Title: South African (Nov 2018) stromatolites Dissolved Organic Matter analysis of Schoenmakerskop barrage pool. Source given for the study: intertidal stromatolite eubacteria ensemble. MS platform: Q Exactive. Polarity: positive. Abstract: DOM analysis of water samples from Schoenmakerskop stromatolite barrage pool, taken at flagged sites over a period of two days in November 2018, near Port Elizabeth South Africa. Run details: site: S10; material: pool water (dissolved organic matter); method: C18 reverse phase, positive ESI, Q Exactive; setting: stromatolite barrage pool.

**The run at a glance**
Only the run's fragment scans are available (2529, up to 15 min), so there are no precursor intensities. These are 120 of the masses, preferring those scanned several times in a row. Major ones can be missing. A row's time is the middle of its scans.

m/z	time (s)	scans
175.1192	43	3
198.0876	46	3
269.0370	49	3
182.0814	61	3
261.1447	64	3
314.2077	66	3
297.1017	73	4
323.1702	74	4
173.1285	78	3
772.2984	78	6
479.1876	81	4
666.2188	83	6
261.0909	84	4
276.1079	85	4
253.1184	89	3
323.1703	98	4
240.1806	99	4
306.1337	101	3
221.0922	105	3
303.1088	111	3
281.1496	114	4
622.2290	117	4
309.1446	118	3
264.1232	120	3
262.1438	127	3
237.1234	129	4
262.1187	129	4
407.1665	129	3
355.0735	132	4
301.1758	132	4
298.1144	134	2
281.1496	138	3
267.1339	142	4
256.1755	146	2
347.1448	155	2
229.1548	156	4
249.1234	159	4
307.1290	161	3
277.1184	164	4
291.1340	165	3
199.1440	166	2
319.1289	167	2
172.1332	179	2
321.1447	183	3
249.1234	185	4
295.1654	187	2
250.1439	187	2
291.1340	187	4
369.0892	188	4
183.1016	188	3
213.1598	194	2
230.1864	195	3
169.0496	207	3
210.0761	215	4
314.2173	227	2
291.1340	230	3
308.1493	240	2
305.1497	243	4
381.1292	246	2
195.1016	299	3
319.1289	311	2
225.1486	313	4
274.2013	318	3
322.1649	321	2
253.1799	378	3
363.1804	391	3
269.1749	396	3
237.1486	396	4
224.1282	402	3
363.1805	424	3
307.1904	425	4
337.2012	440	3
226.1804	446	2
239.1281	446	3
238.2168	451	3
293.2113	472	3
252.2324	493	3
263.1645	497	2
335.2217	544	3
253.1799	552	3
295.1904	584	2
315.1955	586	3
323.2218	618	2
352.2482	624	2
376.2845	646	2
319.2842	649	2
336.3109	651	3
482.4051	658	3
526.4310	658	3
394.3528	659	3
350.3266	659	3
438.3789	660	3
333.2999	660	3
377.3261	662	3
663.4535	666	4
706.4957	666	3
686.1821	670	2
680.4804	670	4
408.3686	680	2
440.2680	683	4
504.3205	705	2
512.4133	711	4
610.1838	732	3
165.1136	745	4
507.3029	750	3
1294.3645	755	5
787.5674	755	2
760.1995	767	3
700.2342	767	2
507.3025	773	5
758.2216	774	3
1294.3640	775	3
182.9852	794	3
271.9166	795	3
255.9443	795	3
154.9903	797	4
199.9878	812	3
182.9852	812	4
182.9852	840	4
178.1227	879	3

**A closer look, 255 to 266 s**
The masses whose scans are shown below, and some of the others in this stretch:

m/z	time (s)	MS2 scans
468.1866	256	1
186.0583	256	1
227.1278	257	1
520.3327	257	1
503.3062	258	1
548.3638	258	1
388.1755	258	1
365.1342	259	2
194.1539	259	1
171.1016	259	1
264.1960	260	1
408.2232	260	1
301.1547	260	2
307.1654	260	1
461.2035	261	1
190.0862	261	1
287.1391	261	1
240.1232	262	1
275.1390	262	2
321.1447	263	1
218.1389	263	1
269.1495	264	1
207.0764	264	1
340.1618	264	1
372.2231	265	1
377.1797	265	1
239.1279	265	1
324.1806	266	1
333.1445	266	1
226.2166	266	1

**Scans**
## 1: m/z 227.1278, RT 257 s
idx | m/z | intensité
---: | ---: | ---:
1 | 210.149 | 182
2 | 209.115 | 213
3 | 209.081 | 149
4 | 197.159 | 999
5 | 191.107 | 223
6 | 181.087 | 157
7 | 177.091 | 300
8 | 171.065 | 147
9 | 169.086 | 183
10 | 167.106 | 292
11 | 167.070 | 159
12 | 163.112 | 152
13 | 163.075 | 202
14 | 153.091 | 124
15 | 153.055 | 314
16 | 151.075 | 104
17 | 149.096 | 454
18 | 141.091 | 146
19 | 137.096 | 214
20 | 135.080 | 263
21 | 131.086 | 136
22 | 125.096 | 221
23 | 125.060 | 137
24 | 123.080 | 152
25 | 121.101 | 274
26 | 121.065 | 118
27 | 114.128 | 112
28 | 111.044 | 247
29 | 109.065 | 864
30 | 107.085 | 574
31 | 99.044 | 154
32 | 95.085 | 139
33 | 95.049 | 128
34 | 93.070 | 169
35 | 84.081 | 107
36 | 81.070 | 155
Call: Mass differences fit 2 H2O to 191.107, C2H6O to 181.087, C2H4O2 to 167.106, C6H10O4 to 81.070. Fragments with one fitting formula: 171.065 C8H11O4+, 169.086 C9H13O3+, 167.070 C9H11O3+, 163.112 C11H15O+, 153.055 C8H9O3+, 151.075 C9H11O2+, 149.096 C10H13O+, 141.091 C8H13O2+, 137.096 C9H13O+, 135.080 C9H11O+, 125.096 C8H13O+, 125.060 C7H9O2+, 123.080 C8H11O+, 121.065 C8H9O+, 111.044 C6H7O2+, 109.065 C7H9O+, 107.085 C8H11+, 99.044 C5H7O2+, 95.085 C7H11+, 95.049 C6H7O+, 93.070 C7H9+, 84.081 C5H10N+, 81.070 C6H9+.

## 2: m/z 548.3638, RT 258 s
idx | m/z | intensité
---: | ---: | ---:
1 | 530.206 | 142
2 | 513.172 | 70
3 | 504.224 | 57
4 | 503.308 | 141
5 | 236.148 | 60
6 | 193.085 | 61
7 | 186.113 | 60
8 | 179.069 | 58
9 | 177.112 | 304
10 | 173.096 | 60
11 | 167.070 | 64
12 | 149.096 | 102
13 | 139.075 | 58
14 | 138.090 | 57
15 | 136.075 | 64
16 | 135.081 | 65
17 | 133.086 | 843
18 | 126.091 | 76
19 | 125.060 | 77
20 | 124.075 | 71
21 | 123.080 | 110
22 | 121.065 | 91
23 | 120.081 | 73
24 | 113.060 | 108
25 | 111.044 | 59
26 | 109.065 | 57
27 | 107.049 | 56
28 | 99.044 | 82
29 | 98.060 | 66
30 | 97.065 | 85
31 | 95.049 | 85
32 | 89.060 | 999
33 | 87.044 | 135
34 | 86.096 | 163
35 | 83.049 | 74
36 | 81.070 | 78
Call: C24H54NO12+; most likely C24H50O12 as [M+NH4]+. No structure assigned. This scan alone may not settle the call.
Peak assignments: 81.070: C6H9+; 83.049: C5H7O+; 87.044: C4H7O2+; 89.060: C4H9O2+; 95.049: C6H7O+; 97.065: C6H9O+; 99.044: C5H7O2+; 107.049: C7H7O+; 109.065: C7H9O+; 111.044: C6H7O2+; 113.060: C6H9O2+; 121.065: C8H9O+; 123.080: C8H11O+; 125.060: C7H9O2+; 133.086: C6H13O3+; 135.081: C9H11O+; 139.075: C8H11O2+; 149.096: C10H13O+; 167.070: C9H11O3+; 173.096: C12H13O+; 177.112: C8H17O4+; 186.113: C9H16NO3+; 193.085: C11H13O3+
Possible structures for C24H50O12 [M+NH4]+ (probability): CCOCCOCCOCCOCCOCCOCCOCCOCCOCCOCCOCCO (in silico) (0.07); OCCOCCOCCOCCOCCCCOCCOCCOCCOCCOCCOCCO (in silico) (0.03); something else (0.90)

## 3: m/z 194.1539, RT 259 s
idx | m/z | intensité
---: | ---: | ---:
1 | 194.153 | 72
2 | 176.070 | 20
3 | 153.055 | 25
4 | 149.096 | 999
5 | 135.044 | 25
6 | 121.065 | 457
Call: Composition C12H20NO+; not identified further.
Peak assignments: 121.065: C8H9O+; 149.096: C10H13O+; 194.153: C12H20NO+ precursor

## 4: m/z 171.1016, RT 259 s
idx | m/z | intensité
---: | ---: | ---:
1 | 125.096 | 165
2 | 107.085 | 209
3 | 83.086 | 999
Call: Composition C9H15O3+; not identified further. Likely class: Lactones.
Peak assignments: 83.086: C6H11+; 107.085: C8H11+; 125.096: C8H13O+

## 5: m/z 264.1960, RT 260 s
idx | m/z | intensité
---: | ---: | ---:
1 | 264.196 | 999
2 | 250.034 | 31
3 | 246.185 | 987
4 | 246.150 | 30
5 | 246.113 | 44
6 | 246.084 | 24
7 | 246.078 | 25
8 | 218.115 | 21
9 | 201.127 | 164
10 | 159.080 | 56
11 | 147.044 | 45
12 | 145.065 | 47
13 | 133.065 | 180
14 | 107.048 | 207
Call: Composition C16H26NO2+; not identified further. This scan alone may not settle the call.
Peak assignments: 133.065: C9H9O+; 145.065: C10H9O+; 201.127: C14H17O+; 246.185: C16H24NO+; 264.196: C16H26NO2+ precursor

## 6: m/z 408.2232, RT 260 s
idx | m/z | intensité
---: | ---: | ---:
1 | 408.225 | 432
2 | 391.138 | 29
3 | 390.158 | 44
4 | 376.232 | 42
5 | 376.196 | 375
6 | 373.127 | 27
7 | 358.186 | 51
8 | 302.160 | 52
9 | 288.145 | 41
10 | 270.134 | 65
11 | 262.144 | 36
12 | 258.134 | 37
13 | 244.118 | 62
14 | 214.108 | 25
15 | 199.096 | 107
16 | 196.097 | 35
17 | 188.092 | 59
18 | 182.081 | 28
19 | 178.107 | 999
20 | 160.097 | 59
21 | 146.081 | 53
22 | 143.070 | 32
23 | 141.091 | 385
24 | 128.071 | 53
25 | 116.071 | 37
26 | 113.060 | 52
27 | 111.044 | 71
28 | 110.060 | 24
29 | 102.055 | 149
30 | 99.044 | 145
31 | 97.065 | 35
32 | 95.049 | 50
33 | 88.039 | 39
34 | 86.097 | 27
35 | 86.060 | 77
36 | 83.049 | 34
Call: Best ion formula, uncertain: C18H34NO9+.
Peak assignments: 86.060: C4H8NO+; 95.049: C6H7O+; 99.044: C5H7O2+; 102.055: C4H8NO2+; 111.044: C6H7O2+; 113.060: C6H9O2+; 128.071: C6H10NO2+; 141.091: C8H13O2+; 146.081: C6H12NO3+; 160.097: C7H14NO3+; 178.107: C7H16NO4+; 188.092: C8H14NO4+; 199.096: C10H15O4+; 244.118: C11H18NO5+; 288.145: C13H22NO6+; 302.160: C14H24NO6+; 358.186: C17H28NO7+; 376.196: C17H30NO8+; 408.225: C18H34NO9+ precursor

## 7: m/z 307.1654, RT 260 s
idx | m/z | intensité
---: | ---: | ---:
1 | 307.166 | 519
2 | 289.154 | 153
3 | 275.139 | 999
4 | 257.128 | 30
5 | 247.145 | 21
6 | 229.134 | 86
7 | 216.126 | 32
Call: C16H23N2O4+; most likely C16H22N2O4 as [M+H]+. No structure assigned.
Peak assignments: 229.134: C14H17N2O+; 275.139: C15H19N2O3+; 289.154: C16H21N2O3+; 307.166: C16H23N2O4+ precursor

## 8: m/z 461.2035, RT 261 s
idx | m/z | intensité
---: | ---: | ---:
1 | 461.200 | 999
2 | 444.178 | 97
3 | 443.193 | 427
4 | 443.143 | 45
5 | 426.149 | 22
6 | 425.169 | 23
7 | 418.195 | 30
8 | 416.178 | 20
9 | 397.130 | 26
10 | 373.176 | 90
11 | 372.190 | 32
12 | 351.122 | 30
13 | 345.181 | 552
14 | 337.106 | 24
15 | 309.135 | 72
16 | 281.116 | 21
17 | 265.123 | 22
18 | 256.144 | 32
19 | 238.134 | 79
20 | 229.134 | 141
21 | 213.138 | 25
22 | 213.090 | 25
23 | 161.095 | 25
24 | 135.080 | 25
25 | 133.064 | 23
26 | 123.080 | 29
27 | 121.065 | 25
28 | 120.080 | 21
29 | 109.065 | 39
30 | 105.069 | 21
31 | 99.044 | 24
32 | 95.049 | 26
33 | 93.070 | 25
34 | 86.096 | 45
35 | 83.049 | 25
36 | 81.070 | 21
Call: C22H29N4O7+; most likely C22H28N4O7 as [M+H]+. No structure assigned. Likely class: Pteridines and derivatives.
Peak assignments: 83.049: C5H7O+; 86.096: C5H12N+; 93.070: C7H9+; 95.049: C6H7O+; 99.044: C5H7O2+; 109.065: C7H9O+; 121.065: C8H9O+; 123.080: C8H11O+; 133.064: C9H9O+; 135.080: C9H11O+; 161.095: C11H13O+; 213.090: C14H13O2+; 213.138: C14H17N2+; 229.134: C14H17N2O+; 238.134: C15H16N3+; 256.144: C15H18N3O+; 337.106: C20H17O5+; 345.181: C19H25N2O4+; 373.176: C20H25N2O5+; 443.193: C22H27N4O6+; 461.200: C22H29N4O7+ precursor

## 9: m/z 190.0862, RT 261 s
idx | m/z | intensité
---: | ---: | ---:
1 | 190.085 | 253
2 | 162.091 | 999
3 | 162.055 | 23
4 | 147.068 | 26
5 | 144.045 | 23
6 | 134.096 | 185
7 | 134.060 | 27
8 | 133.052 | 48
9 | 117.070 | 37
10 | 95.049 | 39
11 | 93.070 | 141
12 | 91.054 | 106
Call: Composition C11H12NO2+; not identified further.
Peak assignments: 91.054: C7H7+; 93.070: C7H9+; 134.096: C9H12N+; 162.091: C10H12NO+; 190.085: C11H12NO2+ precursor

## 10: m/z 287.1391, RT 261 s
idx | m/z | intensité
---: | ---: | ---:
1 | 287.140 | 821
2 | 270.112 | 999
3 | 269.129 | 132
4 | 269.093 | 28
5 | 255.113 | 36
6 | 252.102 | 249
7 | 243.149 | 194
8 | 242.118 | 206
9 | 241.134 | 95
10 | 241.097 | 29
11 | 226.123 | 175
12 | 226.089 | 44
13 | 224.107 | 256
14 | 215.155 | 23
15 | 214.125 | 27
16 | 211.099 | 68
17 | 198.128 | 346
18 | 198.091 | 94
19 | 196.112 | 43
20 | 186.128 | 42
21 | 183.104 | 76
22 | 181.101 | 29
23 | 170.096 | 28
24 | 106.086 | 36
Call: C16H19N2O3+; most likely C16H18N2O3 as [M+H]+. No structure assigned.
Peak assignments: 186.128: C13H16N+; 196.112: C14H14N+; 198.091: C13H12NO+; 198.128: C14H16N+; 224.107: C15H14NO+; 226.123: C15H16NO+; 241.134: C15H17N2O+; 242.118: C15H16NO2+; 243.149: C15H19N2O+; 252.102: C16H14NO2+; 269.129: C16H17N2O2+; 270.112: C16H16NO3+; 287.140: C16H19N2O3+ precursor

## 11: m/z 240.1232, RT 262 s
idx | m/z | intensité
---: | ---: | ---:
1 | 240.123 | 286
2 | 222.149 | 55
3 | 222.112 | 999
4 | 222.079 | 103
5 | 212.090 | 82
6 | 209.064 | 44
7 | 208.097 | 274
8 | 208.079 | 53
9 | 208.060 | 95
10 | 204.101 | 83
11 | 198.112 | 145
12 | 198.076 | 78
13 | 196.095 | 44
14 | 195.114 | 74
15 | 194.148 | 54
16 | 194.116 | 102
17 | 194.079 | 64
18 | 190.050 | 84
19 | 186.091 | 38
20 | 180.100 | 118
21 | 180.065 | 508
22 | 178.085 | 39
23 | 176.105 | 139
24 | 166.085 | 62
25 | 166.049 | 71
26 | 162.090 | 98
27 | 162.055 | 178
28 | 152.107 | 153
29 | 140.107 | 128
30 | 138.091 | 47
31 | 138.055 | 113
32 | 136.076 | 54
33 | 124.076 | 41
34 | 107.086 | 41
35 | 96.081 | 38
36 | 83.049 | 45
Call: C12H18NO4+; most likely C12H17NO4 as [M+H]+. No structure assigned.
Peak assignments: 83.049: C5H7O+; 107.086: C8H11+; 124.076: C7H10NO+; 136.076: C8H10NO+; 138.055: C7H8NO2+; 138.091: C8H12NO+; 140.107: C8H14NO+; 152.107: C9H14NO+; 162.055: C9H8NO2+; 166.049: C8H8NO3+; 166.085: C9H12NO2+; 180.065: C9H10NO3+; 198.076: C9H12NO4+; 198.112: C10H16NO3+; 208.097: C11H14NO3+; 222.112: C12H16NO3+; 240.123: C12H18NO4+ precursor

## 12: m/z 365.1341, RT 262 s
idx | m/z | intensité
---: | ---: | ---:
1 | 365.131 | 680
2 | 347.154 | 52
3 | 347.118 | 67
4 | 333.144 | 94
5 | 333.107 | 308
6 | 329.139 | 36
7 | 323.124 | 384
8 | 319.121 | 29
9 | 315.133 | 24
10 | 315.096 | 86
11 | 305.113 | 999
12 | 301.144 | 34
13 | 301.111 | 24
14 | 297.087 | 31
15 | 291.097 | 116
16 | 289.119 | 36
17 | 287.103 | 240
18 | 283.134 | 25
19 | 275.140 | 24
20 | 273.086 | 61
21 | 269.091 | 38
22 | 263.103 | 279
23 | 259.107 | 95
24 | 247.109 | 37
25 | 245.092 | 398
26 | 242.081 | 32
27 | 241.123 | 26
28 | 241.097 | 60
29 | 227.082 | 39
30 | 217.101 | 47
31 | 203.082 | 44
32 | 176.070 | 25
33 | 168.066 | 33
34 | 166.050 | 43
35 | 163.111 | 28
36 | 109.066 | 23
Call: Mass differences fit CH4O to 333.107, C2H2O to 323.124, C2H4O2 to 305.113. Formula candidates: C17H21N2O7+, score 0.60. The first would be C17H20N2O7 as [M+H]+. If C17H21N2O7+: assigned product ions: 323.124 C15H19N2O6+, 315.096 C16H15N2O5+, 305.113 C15H17N2O5+, 291.097 C14H15N2O5+, 287.103 C15H15N2O4+, 273.086 C14H13N2O4+, 263.103 C13H15N2O4+, 259.107 C14H15N2O3+, 245.092 C13H13N2O3+, 241.097 C14H13N2O2+, 203.082 C11H11N2O2+, 166.050 C8H8NO3+.

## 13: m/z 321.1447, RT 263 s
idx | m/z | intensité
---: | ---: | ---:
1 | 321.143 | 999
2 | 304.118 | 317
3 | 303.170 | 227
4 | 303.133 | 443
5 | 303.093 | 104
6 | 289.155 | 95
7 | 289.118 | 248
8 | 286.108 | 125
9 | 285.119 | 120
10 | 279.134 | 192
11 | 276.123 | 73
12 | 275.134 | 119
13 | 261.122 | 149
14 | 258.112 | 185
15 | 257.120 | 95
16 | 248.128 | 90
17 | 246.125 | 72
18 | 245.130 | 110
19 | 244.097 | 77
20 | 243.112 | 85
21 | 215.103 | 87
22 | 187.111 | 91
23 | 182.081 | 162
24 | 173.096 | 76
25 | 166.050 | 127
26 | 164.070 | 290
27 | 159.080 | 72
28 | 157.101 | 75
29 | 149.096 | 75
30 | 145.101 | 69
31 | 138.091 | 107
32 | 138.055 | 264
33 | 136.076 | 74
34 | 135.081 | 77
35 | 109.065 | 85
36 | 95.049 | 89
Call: Composition C16H21N2O5+; not identified further.
Peak assignments: 95.049: C6H7O+; 109.065: C7H9O+; 135.081: C9H11O+; 136.076: C8H10NO+; 138.055: C7H8NO2+; 138.091: C8H12NO+; 145.101: C11H13+; 149.096: C10H13O+; 157.101: C12H13+; 159.080: C11H11O+; 164.070: C9H10NO2+; 166.050: C8H8NO3+; 173.096: C12H13O+; 182.081: C9H12NO3+; 187.111: C13H15O+; 215.103: C9H15N2O4+; 243.112: C14H15N2O2+; 244.097: C14H14NO3+; 246.125: C15H18O3+•; 248.128: C14H18NO3+; 258.112: C15H16NO3+; 276.123: C15H18NO4+; 279.134: C14H19N2O4+; 286.108: C16H16NO4+; 289.118: C15H17N2O4+; 304.118: C16H18NO5+; 321.143: C16H21N2O5+ precursor

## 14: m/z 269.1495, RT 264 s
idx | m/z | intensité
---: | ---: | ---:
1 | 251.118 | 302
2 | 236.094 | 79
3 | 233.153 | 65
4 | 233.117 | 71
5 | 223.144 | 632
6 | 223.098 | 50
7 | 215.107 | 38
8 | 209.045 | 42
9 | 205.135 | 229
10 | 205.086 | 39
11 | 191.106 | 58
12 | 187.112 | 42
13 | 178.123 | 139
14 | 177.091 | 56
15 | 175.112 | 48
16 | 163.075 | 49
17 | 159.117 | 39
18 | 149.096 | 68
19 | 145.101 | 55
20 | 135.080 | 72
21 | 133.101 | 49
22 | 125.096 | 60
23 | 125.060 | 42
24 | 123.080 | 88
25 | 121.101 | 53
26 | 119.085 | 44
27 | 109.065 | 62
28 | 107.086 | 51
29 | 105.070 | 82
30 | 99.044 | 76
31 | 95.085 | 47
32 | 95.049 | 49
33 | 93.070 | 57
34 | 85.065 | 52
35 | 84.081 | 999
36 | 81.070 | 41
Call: C13H21N2O4+; most likely C13H20N2O4 as [M+H]+. No structure assigned. Likely class: Carboxylic acids and derivatives.
Peak assignments: 81.070: C6H9+; 84.081: C5H10N+; 85.065: C5H9O+; 93.070: C7H9+; 95.049: C6H7O+; 95.085: C7H11+; 99.044: C5H7O2+; 105.070: C8H9+; 107.086: C8H11+; 109.065: C7H9O+; 119.085: C9H11+; 123.080: C8H11O+; 125.060: C7H9O2+; 125.096: C8H13O+; 133.101: C10H13+; 135.080: C9H11O+; 145.101: C11H13+; 149.096: C10H13O+; 163.075: C10H11O2+; 175.112: C12H15O+; 177.091: C11H13O2+; 178.123: C11H16NO+; 191.106: C12H15O2+; 223.144: C12H19N2O2+
Possible structures for C13H20N2O4 [M+H]+ (probability): C#CC1CCOC1C(=O)NCCCCC(N)C(=O)O (0.10); something else (0.90)

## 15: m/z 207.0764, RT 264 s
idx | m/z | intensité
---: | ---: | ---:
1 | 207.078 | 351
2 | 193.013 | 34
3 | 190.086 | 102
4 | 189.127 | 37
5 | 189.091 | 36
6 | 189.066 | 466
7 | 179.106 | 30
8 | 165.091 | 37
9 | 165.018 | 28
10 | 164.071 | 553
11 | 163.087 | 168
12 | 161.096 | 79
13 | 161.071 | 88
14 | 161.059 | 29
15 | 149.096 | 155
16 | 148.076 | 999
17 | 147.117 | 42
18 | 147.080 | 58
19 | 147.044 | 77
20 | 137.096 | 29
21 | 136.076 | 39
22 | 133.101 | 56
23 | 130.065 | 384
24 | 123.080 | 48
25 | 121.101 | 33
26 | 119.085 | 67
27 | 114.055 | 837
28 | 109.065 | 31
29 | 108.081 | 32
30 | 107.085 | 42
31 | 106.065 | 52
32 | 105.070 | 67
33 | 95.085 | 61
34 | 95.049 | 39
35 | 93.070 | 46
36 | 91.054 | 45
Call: Composition C10H11N2O3+; not identified further.
Peak assignments: 91.054: C7H7+; 93.070: C7H9+; 95.085: C7H11+; 105.070: C8H9+; 106.065: C7H8N+; 107.085: C8H11+; 114.055: C5H8NO2+; 119.085: C9H11+; 123.080: C8H11O+; 130.065: C9H8N+; 147.044: C9H7O2+; 148.076: C9H10NO+; 161.071: C9H9N2O+; 163.087: C9H11N2O+; 164.071: C9H10NO2+; 189.066: C10H9N2O2+; 207.078: C10H11N2O3+ precursor

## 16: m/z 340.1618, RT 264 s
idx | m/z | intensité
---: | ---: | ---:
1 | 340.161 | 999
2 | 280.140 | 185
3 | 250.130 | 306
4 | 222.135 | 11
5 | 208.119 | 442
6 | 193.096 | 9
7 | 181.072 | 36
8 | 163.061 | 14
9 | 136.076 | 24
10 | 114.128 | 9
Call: Mass differences fit C2H4O2 to 280.140, C5H8O4 to 208.119. Fragments with one fitting formula: 136.076 C8H10NO+.

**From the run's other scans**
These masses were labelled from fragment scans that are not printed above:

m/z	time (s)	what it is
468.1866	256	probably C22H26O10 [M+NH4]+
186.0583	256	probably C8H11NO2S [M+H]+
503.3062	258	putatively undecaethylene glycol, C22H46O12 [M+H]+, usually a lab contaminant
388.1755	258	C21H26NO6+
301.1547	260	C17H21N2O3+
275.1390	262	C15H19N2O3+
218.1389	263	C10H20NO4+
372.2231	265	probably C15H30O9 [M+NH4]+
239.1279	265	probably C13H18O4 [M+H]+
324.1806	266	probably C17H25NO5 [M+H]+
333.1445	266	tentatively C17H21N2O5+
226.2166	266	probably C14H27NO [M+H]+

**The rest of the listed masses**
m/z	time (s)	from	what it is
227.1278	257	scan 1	not assigned
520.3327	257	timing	probably [M+NH4]+ of the molecule that gives 503.3062 (putatively undecaethylene glycol), usually a lab contaminant
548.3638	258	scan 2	probably C24H50O12 [M+NH4]+, in a PEG-type series, so probably a contaminant
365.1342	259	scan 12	not assigned
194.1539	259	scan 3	C12H20NO+
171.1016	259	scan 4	C9H15O3+
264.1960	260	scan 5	probably C16H26NO2+
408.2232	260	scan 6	tentatively C18H34NO9+
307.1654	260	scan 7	probably C16H22N2O4 [M+H]+
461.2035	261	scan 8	probably C22H28N4O7 [M+H]+
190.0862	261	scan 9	C11H12NO2+
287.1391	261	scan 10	probably C16H18N2O3 [M+H]+
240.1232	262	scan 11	probably C12H17NO4 [M+H]+
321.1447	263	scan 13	C16H21N2O5+
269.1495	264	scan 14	probably C13H20N2O4 [M+H]+
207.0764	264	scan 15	C10H11N2O3+
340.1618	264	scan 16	not assigned
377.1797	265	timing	probably [M+Na]+ of the molecule that gives 372.2231 (C15H30O9)

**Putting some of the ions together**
- At 258 s, 2 masses probably come from one molecule, putatively undecaethylene glycol (C22H46O12), usually a lab contaminant: 503.3062 [M+H]+ and 520.3327 [M+NH4]+.
- At 265 s, 2 masses probably come from one molecule, C15H30O9: 372.2231 [M+NH4]+ and 377.1797 [M+Na]+.